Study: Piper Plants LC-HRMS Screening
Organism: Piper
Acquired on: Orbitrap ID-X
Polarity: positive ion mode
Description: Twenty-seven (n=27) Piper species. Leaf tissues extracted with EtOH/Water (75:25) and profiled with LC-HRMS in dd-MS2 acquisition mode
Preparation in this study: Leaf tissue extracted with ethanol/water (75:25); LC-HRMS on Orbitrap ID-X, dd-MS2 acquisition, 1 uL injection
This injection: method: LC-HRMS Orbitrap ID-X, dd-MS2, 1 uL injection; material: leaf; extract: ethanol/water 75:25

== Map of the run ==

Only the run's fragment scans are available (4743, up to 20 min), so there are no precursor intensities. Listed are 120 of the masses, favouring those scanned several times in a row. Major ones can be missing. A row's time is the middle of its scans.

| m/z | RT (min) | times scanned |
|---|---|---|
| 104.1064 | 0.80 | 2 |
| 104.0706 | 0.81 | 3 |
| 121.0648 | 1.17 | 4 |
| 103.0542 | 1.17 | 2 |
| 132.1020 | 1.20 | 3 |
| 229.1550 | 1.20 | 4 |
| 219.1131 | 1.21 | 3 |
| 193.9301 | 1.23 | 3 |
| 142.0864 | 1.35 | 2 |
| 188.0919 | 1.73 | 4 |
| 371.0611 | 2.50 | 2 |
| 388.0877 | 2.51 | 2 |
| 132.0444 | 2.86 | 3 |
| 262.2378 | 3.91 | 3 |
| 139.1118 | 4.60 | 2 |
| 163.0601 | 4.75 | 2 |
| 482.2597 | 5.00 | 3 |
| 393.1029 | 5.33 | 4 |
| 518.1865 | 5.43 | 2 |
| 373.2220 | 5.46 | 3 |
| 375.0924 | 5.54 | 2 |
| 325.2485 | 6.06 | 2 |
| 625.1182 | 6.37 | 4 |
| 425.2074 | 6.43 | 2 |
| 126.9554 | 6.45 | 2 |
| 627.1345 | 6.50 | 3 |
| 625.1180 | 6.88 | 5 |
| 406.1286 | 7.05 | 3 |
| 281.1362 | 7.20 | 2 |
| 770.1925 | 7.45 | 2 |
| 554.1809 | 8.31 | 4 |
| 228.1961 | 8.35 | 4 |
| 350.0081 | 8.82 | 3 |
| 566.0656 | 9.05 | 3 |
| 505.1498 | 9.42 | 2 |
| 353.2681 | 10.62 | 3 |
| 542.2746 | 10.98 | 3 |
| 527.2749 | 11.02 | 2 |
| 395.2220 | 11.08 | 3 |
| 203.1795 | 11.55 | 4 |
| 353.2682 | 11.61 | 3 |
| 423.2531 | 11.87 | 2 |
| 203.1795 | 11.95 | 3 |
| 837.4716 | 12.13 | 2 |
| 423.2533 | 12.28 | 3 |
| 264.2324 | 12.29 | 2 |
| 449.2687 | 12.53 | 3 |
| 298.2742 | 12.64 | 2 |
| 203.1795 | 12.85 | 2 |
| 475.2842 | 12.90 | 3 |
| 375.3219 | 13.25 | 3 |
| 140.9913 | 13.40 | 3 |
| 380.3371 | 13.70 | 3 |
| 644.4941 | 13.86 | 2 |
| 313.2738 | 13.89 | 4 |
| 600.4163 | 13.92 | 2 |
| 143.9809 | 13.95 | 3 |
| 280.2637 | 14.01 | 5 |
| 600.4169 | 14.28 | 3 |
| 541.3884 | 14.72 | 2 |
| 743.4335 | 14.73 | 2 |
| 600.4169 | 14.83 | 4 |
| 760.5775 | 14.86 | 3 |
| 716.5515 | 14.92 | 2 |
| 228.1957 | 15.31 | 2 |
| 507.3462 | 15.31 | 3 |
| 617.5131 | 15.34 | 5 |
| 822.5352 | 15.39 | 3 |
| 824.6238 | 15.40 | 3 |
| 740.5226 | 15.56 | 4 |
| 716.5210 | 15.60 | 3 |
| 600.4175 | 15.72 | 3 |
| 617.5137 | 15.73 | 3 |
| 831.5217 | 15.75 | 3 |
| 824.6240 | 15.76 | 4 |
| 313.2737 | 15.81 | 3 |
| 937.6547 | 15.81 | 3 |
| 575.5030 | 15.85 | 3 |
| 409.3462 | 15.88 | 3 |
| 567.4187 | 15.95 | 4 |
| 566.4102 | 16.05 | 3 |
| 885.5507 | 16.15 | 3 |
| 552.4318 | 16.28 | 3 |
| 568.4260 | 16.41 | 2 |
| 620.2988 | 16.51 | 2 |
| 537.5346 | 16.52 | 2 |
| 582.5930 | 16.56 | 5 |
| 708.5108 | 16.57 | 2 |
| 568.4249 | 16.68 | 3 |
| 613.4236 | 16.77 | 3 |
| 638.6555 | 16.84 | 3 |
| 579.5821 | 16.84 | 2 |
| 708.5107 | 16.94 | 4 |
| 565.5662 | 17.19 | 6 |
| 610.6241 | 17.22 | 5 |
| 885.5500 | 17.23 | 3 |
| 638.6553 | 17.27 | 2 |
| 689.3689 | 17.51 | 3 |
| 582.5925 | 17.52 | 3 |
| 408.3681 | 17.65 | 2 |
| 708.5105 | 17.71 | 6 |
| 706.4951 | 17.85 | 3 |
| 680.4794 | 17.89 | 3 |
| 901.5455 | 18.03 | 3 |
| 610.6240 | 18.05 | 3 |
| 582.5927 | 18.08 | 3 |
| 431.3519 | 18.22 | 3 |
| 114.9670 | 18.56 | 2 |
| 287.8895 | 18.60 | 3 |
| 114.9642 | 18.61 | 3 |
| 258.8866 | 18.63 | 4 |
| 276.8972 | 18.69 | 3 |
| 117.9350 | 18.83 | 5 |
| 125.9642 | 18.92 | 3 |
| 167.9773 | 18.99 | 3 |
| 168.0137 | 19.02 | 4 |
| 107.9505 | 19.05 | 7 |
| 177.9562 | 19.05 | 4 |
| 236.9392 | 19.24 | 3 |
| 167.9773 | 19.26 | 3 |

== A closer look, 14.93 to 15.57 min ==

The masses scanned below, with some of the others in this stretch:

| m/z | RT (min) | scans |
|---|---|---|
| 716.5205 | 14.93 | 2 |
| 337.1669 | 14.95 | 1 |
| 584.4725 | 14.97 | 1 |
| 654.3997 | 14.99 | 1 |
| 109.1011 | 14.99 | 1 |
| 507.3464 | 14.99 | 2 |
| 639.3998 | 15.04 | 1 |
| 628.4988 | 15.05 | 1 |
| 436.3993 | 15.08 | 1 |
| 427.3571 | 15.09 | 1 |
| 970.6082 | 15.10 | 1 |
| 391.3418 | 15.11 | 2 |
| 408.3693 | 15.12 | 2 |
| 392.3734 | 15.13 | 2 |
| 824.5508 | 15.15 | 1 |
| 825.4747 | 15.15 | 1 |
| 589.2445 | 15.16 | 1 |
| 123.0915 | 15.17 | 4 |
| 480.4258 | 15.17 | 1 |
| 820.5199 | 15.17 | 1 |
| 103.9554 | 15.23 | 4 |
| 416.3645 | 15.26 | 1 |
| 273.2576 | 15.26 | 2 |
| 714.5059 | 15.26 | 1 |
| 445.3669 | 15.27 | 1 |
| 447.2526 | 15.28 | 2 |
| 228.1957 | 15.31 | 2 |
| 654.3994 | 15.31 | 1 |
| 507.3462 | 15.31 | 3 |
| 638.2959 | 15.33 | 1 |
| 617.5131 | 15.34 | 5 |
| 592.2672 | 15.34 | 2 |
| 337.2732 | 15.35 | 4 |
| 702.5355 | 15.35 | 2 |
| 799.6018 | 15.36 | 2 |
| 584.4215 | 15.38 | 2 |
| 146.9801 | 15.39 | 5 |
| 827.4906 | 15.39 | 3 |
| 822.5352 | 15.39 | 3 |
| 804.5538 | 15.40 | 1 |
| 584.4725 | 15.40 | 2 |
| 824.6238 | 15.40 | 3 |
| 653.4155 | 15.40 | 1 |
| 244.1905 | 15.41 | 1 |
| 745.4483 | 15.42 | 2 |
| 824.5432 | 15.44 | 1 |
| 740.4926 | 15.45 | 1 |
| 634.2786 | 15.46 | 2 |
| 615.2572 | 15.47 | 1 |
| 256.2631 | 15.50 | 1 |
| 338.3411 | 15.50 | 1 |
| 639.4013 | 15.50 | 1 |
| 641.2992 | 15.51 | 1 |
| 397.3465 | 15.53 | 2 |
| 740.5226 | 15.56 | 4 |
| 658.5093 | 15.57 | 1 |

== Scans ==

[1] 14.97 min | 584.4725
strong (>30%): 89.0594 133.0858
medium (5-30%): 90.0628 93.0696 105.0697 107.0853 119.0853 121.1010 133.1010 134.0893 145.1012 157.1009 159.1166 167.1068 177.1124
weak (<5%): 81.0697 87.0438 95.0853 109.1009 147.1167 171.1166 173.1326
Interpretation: Ion formula probably C30H66NO9+.
Peak formulas, by exact mass: 177.1124 C8H17O4+; 173.1326 C13H17+; 171.1166 C13H15+; 167.1068 C10H15O2+; 159.1166 C12H15+; 157.1009 C12H13+; 145.1012 C11H13+; 133.1010 C10H13+; 133.0858 C6H13O3+; 121.1010 C9H13+; 119.0853 C9H11+; 109.1009 C8H13+; 107.0853 C8H11+; 105.0697 C8H9+; 95.0853 C7H11+; 93.0696 C7H9+; 89.0594 C4H9O2+; 87.0438 C4H7O2+; 81.0697 C6H9+
Structure candidates for C30H62O9 [M+NH4]+, most likely first: CCCCCCCCCCCCCCOCCOCCOCCOCCOCCOCCOCCOCCO 0.38; not listed 0.62

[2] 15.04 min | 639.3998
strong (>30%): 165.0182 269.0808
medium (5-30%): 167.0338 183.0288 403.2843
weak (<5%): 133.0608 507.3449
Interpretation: Ranked ion formulas (unconfirmed): C37H55N2O7+ 0.31.

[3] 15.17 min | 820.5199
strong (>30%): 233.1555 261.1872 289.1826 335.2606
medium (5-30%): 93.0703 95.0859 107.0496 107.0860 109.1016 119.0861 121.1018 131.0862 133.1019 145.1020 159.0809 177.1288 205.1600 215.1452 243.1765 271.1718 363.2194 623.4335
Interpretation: Fragments with one fitting formula: 109.1016 C8H13+, 107.0860 C8H11+, 107.0496 C7H7O+, 95.0859 C7H11+, 93.0703 C7H9+.

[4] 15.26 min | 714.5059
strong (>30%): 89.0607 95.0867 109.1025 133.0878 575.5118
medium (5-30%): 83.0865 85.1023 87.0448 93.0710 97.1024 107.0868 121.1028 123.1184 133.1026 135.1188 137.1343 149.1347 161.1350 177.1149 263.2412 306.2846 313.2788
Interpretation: Ion formula C39H73NO8P+; adduct and structure open.

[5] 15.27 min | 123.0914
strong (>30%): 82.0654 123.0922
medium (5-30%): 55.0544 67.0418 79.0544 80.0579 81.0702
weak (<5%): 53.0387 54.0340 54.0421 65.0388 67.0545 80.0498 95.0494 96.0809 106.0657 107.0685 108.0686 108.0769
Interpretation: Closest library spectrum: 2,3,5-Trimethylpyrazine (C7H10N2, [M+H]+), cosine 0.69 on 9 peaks; too weak to name it. Ranked ion formulas (unconfirmed): C7H11N2+ 0.82. If right, neutral C7H10N2, [M+H]+. Under C7H11N2+: fragment formulas: 82.0654 C5H8N+, 81.0702 C6H9+, 80.0498 C5H6N+, 79.0544 C6H7+, 67.0545 C5H7+, 65.0388 C5H5+, 55.0544 C4H7+, 53.0387 C4H5+.

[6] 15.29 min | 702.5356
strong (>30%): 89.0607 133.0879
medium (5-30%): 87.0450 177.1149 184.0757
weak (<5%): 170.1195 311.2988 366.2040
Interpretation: Ion formula probably C35H76NO12+. A better scan would help confirm this.

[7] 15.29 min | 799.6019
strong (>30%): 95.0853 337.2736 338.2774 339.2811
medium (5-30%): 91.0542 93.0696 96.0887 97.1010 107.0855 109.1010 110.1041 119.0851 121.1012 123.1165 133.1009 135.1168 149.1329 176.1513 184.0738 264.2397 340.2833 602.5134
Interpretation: Fragments with one fitting formula: 135.1168 C10H15+, 133.1009 C10H13+, 123.1165 C9H15+, 121.1012 C9H13+, 119.0851 C9H11+, 109.1010 C8H13+, 107.0855 C8H11+, 97.1010 C7H13+, 95.0853 C7H11+, 93.0696 C7H9+, 91.0542 C7H7+.

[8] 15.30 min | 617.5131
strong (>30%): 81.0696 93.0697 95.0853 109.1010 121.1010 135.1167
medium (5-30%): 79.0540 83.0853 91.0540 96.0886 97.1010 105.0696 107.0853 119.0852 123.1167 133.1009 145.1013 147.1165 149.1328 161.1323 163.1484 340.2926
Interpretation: Ion formula probably C39H69O5+.
Peak formulas, by exact mass: 163.1484 C12H19+; 161.1323 C12H17+; 149.1328 C11H17+; 147.1165 C11H15+; 145.1013 C11H13+; 135.1167 C10H15+; 133.1009 C10H13+; 123.1167 C9H15+; 121.1010 C9H13+; 119.0852 C9H11+; 109.1010 C8H13+; 107.0853 C8H11+; 105.0696 C8H9+; 97.1010 C7H13+; 95.0853 C7H11+; 93.0697 C7H9+; 91.0540 C7H7+; 83.0853 C6H11+; 81.0696 C6H9+; 79.0540 C6H7+

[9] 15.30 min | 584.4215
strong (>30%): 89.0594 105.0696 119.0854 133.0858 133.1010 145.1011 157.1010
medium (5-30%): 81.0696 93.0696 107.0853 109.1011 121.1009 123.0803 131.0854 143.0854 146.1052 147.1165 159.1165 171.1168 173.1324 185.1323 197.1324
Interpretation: Fragments with one fitting formula: 173.1324 C13H17+, 171.1168 C13H15+, 159.1165 C12H15+, 157.1010 C12H13+, 147.1165 C11H15+, 145.1011 C11H13+, 143.0854 C11H11+, 133.1010 C10H13+, 133.0858 C6H13O3+, 131.0854 C10H11+, 123.0803 C8H11O+, 121.1009 C9H13+, 119.0854 C9H11+, 109.1011 C8H13+, 107.0853 C8H11+, 105.0696 C8H9+, 93.0696 C7H9+, 89.0594 C4H9O2+, 81.0696 C6H9+.

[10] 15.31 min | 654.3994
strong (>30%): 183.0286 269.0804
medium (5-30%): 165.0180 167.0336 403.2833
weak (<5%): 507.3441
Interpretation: Ranked ion formulas (unconfirmed): C38H56NO8+ 0.55; C31H61NO11P+ 0.13. If right, neutral C38H55NO8, [M+H]+. Under C38H56NO8+: fragments: 403.2833 C25H39O4+, 269.0804 C16H13O4+, 183.0286 C8H7O5+, 167.0336 C8H7O4+, 165.0180 C8H5O4+.

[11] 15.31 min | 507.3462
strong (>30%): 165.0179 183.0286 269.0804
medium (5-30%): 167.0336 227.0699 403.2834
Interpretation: Ranked ion formulas (unconfirmed): C26H52O7P+ 0.12.

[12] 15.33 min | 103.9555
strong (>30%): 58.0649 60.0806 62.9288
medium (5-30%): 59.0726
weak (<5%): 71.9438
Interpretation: Unassigned.

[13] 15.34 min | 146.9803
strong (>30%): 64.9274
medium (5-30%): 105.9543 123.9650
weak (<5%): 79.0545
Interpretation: Likely inorganic or metal-containing ion. A better scan would help confirm this.

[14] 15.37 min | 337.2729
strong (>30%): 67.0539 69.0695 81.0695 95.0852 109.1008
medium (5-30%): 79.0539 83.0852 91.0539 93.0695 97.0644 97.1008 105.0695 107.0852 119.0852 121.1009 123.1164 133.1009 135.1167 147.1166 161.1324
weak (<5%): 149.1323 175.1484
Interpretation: A weak lead: MG 18:2, C21H38O4, [M+H-H2O]+.
Peak formulas, by exact mass: 161.1324 C12H17+; 147.1166 C11H15+; 135.1167 C10H15+; 133.1009 C10H13+; 123.1164 C9H15+; 121.1009 C9H13+; 119.0852 C9H11+; 109.1008 C8H13+; 107.0852 C8H11+; 105.0695 C8H9+; 97.1008 C7H13+; 97.0644 C6H9O+; 95.0852 C7H11+; 93.0695 C7H9+; 91.0539 C7H7+; 83.0852 C6H11+; 81.0695 C6H9+; 79.0539 C6H7+; 69.0695 C5H9+; 67.0539 C5H7+

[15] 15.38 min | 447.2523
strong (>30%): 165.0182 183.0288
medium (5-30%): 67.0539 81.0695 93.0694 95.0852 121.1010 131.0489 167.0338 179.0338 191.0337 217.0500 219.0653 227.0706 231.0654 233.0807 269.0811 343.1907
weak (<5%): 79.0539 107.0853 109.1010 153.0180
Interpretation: Fragments with one fitting formula: 121.1010 C9H13+, 95.0852 C7H11+, 93.0694 C7H9+, 81.0695 C6H9+, 67.0539 C5H7+.

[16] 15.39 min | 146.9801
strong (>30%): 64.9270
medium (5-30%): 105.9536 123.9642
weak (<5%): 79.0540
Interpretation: Likely inorganic or metal-containing ion. A better scan would help confirm this.

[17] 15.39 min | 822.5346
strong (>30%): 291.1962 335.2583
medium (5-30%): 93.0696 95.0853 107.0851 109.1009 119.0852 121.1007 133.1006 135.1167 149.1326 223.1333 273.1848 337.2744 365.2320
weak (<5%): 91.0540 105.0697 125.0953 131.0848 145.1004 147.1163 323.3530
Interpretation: C45H76NO12+; most likely C45H72O12 as [M+NH4]+. No structure assigned.

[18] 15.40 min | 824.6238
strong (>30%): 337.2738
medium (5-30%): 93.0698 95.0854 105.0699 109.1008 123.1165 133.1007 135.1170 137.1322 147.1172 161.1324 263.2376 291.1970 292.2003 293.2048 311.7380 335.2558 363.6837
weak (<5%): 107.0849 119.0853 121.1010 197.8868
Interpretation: Fragments with one fitting formula: 161.1324 C12H17+, 147.1172 C11H15+, 137.1322 C10H17+, 135.1170 C10H15+, 133.1007 C10H13+, 123.1165 C9H15+, 109.1008 C8H13+, 105.0699 C8H9+, 95.0854 C7H11+, 93.0698 C7H9+.

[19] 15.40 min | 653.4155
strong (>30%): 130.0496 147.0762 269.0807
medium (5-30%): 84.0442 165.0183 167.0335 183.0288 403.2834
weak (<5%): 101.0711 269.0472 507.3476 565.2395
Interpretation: Ion formula probably C38H57N2O7+.
Peak formulas, by exact mass: 403.2834 C25H39O4+; 269.0807 C16H13O4+; 183.0288 C8H7O5+; 167.0335 C8H7O4+; 165.0183 C8H5O4+; 147.0762 C5H11N2O3+; 130.0496 C5H8NO3+; 84.0442 C4H6NO+

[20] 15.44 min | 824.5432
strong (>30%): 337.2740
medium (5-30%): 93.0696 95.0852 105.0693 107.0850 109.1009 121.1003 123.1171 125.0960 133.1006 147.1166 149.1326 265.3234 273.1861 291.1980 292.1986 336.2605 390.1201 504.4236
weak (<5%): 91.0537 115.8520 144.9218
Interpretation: Likely the lipid PE 40:6;O2 (C45H78NO10P, [M+H]+).
Peak formulas, by exact mass: 504.4236 C28H58NO6+; 337.2740 C21H37O3+; 291.1980 C21H25N+•; 149.1326 C11H17+; 147.1166 C11H15+; 133.1006 C10H13+; 125.0960 C8H13O+; 123.1171 C9H15+; 121.1003 C9H13+; 109.1009 C8H13+; 107.0850 C8H11+; 105.0693 C8H9+; 95.0852 C7H11+; 93.0696 C7H9+; 91.0537 C7H7+

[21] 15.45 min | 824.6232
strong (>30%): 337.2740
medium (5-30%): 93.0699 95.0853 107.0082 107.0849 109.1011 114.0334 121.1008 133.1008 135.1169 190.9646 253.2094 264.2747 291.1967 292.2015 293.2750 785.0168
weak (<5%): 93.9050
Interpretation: Fragments with one fitting formula: 135.1169 C10H15+, 133.1008 C10H13+, 121.1008 C9H13+, 109.1011 C8H13+, 107.0849 C8H11+, 95.0853 C7H11+, 93.0699 C7H9+.

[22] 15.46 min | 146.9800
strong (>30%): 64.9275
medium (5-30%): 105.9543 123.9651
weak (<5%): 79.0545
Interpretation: Likely inorganic or metal-containing ion. A better scan would help confirm this.

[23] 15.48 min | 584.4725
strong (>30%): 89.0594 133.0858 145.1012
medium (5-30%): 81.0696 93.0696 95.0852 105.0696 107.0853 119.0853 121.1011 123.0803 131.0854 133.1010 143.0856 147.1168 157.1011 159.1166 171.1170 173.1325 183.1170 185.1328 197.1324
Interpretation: C30H66NO9+; most likely C30H62O9 as [M+NH4]+. No structure assigned. A better scan would help confirm this.
Peak formulas, by exact mass: 197.1324 C15H17+; 185.1328 C14H17+; 183.1170 C14H15+; 173.1325 C13H17+; 171.1170 C13H15+; 159.1166 C12H15+; 157.1011 C12H13+; 147.1168 C11H15+; 145.1012 C11H13+; 143.0856 C11H11+; 133.1010 C10H13+; 133.0858 C6H13O3+; 131.0854 C10H11+; 123.0803 C8H11O+; 121.1011 C9H13+; 119.0853 C9H11+; 107.0853 C8H11+; 105.0696 C8H9+; 95.0852 C7H11+; 93.0696 C7H9+; 89.0594 C4H9O2+; 81.0696 C6H9+
Structure candidates for C30H62O9 [M+NH4]+, most likely first: CCCCCCCCCCCCCCOCCOCCOCCOCCOCCOCCOCCOCCO 0.36; not listed 0.64

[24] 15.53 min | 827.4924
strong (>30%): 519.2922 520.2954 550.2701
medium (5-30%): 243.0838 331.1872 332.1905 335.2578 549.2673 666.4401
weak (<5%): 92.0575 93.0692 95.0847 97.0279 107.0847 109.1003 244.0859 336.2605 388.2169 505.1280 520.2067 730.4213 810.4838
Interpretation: Elutes with scan 17, and together they fit one molecule, C45H72O12, as [M+NH4]+ there and [M+Na]+ here. The ion is then C45H72NaO12+.

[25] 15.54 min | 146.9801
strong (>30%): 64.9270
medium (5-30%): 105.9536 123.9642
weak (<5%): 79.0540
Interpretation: Likely inorganic or metal-containing ion. A better scan would help confirm this.

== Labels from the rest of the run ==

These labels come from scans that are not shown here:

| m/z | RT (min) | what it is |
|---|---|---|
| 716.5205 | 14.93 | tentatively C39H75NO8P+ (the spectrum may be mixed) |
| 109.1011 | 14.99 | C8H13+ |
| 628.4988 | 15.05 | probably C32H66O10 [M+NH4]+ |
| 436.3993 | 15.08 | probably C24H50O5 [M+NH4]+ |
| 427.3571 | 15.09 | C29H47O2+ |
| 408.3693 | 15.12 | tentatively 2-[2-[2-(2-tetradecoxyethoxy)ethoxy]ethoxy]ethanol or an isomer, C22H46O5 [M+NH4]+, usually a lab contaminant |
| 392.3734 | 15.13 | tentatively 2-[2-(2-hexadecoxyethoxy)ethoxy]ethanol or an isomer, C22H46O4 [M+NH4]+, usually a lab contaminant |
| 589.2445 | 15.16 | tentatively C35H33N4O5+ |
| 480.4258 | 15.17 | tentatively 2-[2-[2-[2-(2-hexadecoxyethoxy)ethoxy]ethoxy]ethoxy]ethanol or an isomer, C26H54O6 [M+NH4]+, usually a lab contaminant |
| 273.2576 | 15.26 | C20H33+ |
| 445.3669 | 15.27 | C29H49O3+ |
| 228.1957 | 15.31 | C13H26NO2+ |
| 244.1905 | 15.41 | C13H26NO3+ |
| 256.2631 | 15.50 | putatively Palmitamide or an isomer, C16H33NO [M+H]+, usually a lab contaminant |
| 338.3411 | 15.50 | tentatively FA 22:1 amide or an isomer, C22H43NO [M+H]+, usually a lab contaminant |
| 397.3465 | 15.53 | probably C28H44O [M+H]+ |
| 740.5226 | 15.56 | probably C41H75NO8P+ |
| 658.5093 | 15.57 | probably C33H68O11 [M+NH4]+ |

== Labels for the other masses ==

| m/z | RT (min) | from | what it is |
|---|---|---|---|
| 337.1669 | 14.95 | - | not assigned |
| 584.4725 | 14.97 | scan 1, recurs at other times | tentatively C30H66NO9+ (perhaps background, or a peak's tail) |
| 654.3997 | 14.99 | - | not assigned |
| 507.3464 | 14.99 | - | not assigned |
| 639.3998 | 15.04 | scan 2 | not assigned |
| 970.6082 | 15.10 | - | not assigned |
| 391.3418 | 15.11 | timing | probably [M+H]+ of the molecule that gives 408.3693 (C22H46O5), usually a lab contaminant |
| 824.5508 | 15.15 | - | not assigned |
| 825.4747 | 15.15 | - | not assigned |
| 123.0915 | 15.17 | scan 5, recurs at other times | not assigned (perhaps background, or a peak's tail) |
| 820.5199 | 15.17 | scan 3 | not assigned |
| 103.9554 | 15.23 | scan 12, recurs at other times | not assigned (perhaps background, or a peak's tail) |
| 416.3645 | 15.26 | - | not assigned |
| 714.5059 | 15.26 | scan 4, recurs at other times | probably C39H73NO8P+ (perhaps background, or a peak's tail) |
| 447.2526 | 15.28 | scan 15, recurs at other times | not assigned (perhaps background, or a peak's tail) |
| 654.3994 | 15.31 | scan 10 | not assigned |
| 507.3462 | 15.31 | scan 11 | not assigned |
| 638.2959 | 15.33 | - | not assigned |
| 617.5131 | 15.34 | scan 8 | tentatively C39H69O5+ |
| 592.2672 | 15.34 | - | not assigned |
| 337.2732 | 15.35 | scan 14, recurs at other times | tentatively MG 18:2, C21H38O4 [M+H-H2O]+ (perhaps background, or a peak's tail) |
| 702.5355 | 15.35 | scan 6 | tentatively C35H76NO12+ |
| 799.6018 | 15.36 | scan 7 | not assigned |
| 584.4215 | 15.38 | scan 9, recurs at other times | not assigned (perhaps background, or a peak's tail) |
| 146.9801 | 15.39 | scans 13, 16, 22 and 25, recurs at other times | probably an inorganic or metal-containing ion (perhaps background, or a peak's tail) |
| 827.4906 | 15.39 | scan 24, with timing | probably [M+Na]+ of the molecule that gives 822.5352 (C45H72O12) |
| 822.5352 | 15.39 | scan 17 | probably C45H72O12 [M+NH4]+ |
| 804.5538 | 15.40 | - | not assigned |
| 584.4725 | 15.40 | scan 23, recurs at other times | probably C30H62O9 [M+NH4]+ (perhaps background, or a peak's tail) |
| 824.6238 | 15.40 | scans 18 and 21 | not assigned |
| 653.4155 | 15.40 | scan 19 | tentatively C38H57N2O7+ |
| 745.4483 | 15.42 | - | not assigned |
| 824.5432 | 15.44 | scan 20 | likely PE 40:6;O2, C45H78NO10P [M+H]+ |
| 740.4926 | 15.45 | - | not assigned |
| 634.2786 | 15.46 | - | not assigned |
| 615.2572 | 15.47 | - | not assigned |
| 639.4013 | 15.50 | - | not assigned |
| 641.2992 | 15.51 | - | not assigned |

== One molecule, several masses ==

- At 15.12 min, 2 masses probably come from one molecule, tentatively 2-[2-[2-(2-tetradecoxyethoxy)ethoxy]ethoxy]ethanol or an isomer (C22H46O5), usually a lab contaminant: 408.3693 [M+NH4]+ and 391.3418 [M+H]+.
- At 15.39 min, 2 masses probably come from one molecule, C45H72O12: 822.5352 [M+NH4]+ and 827.4906 [M+Na]+.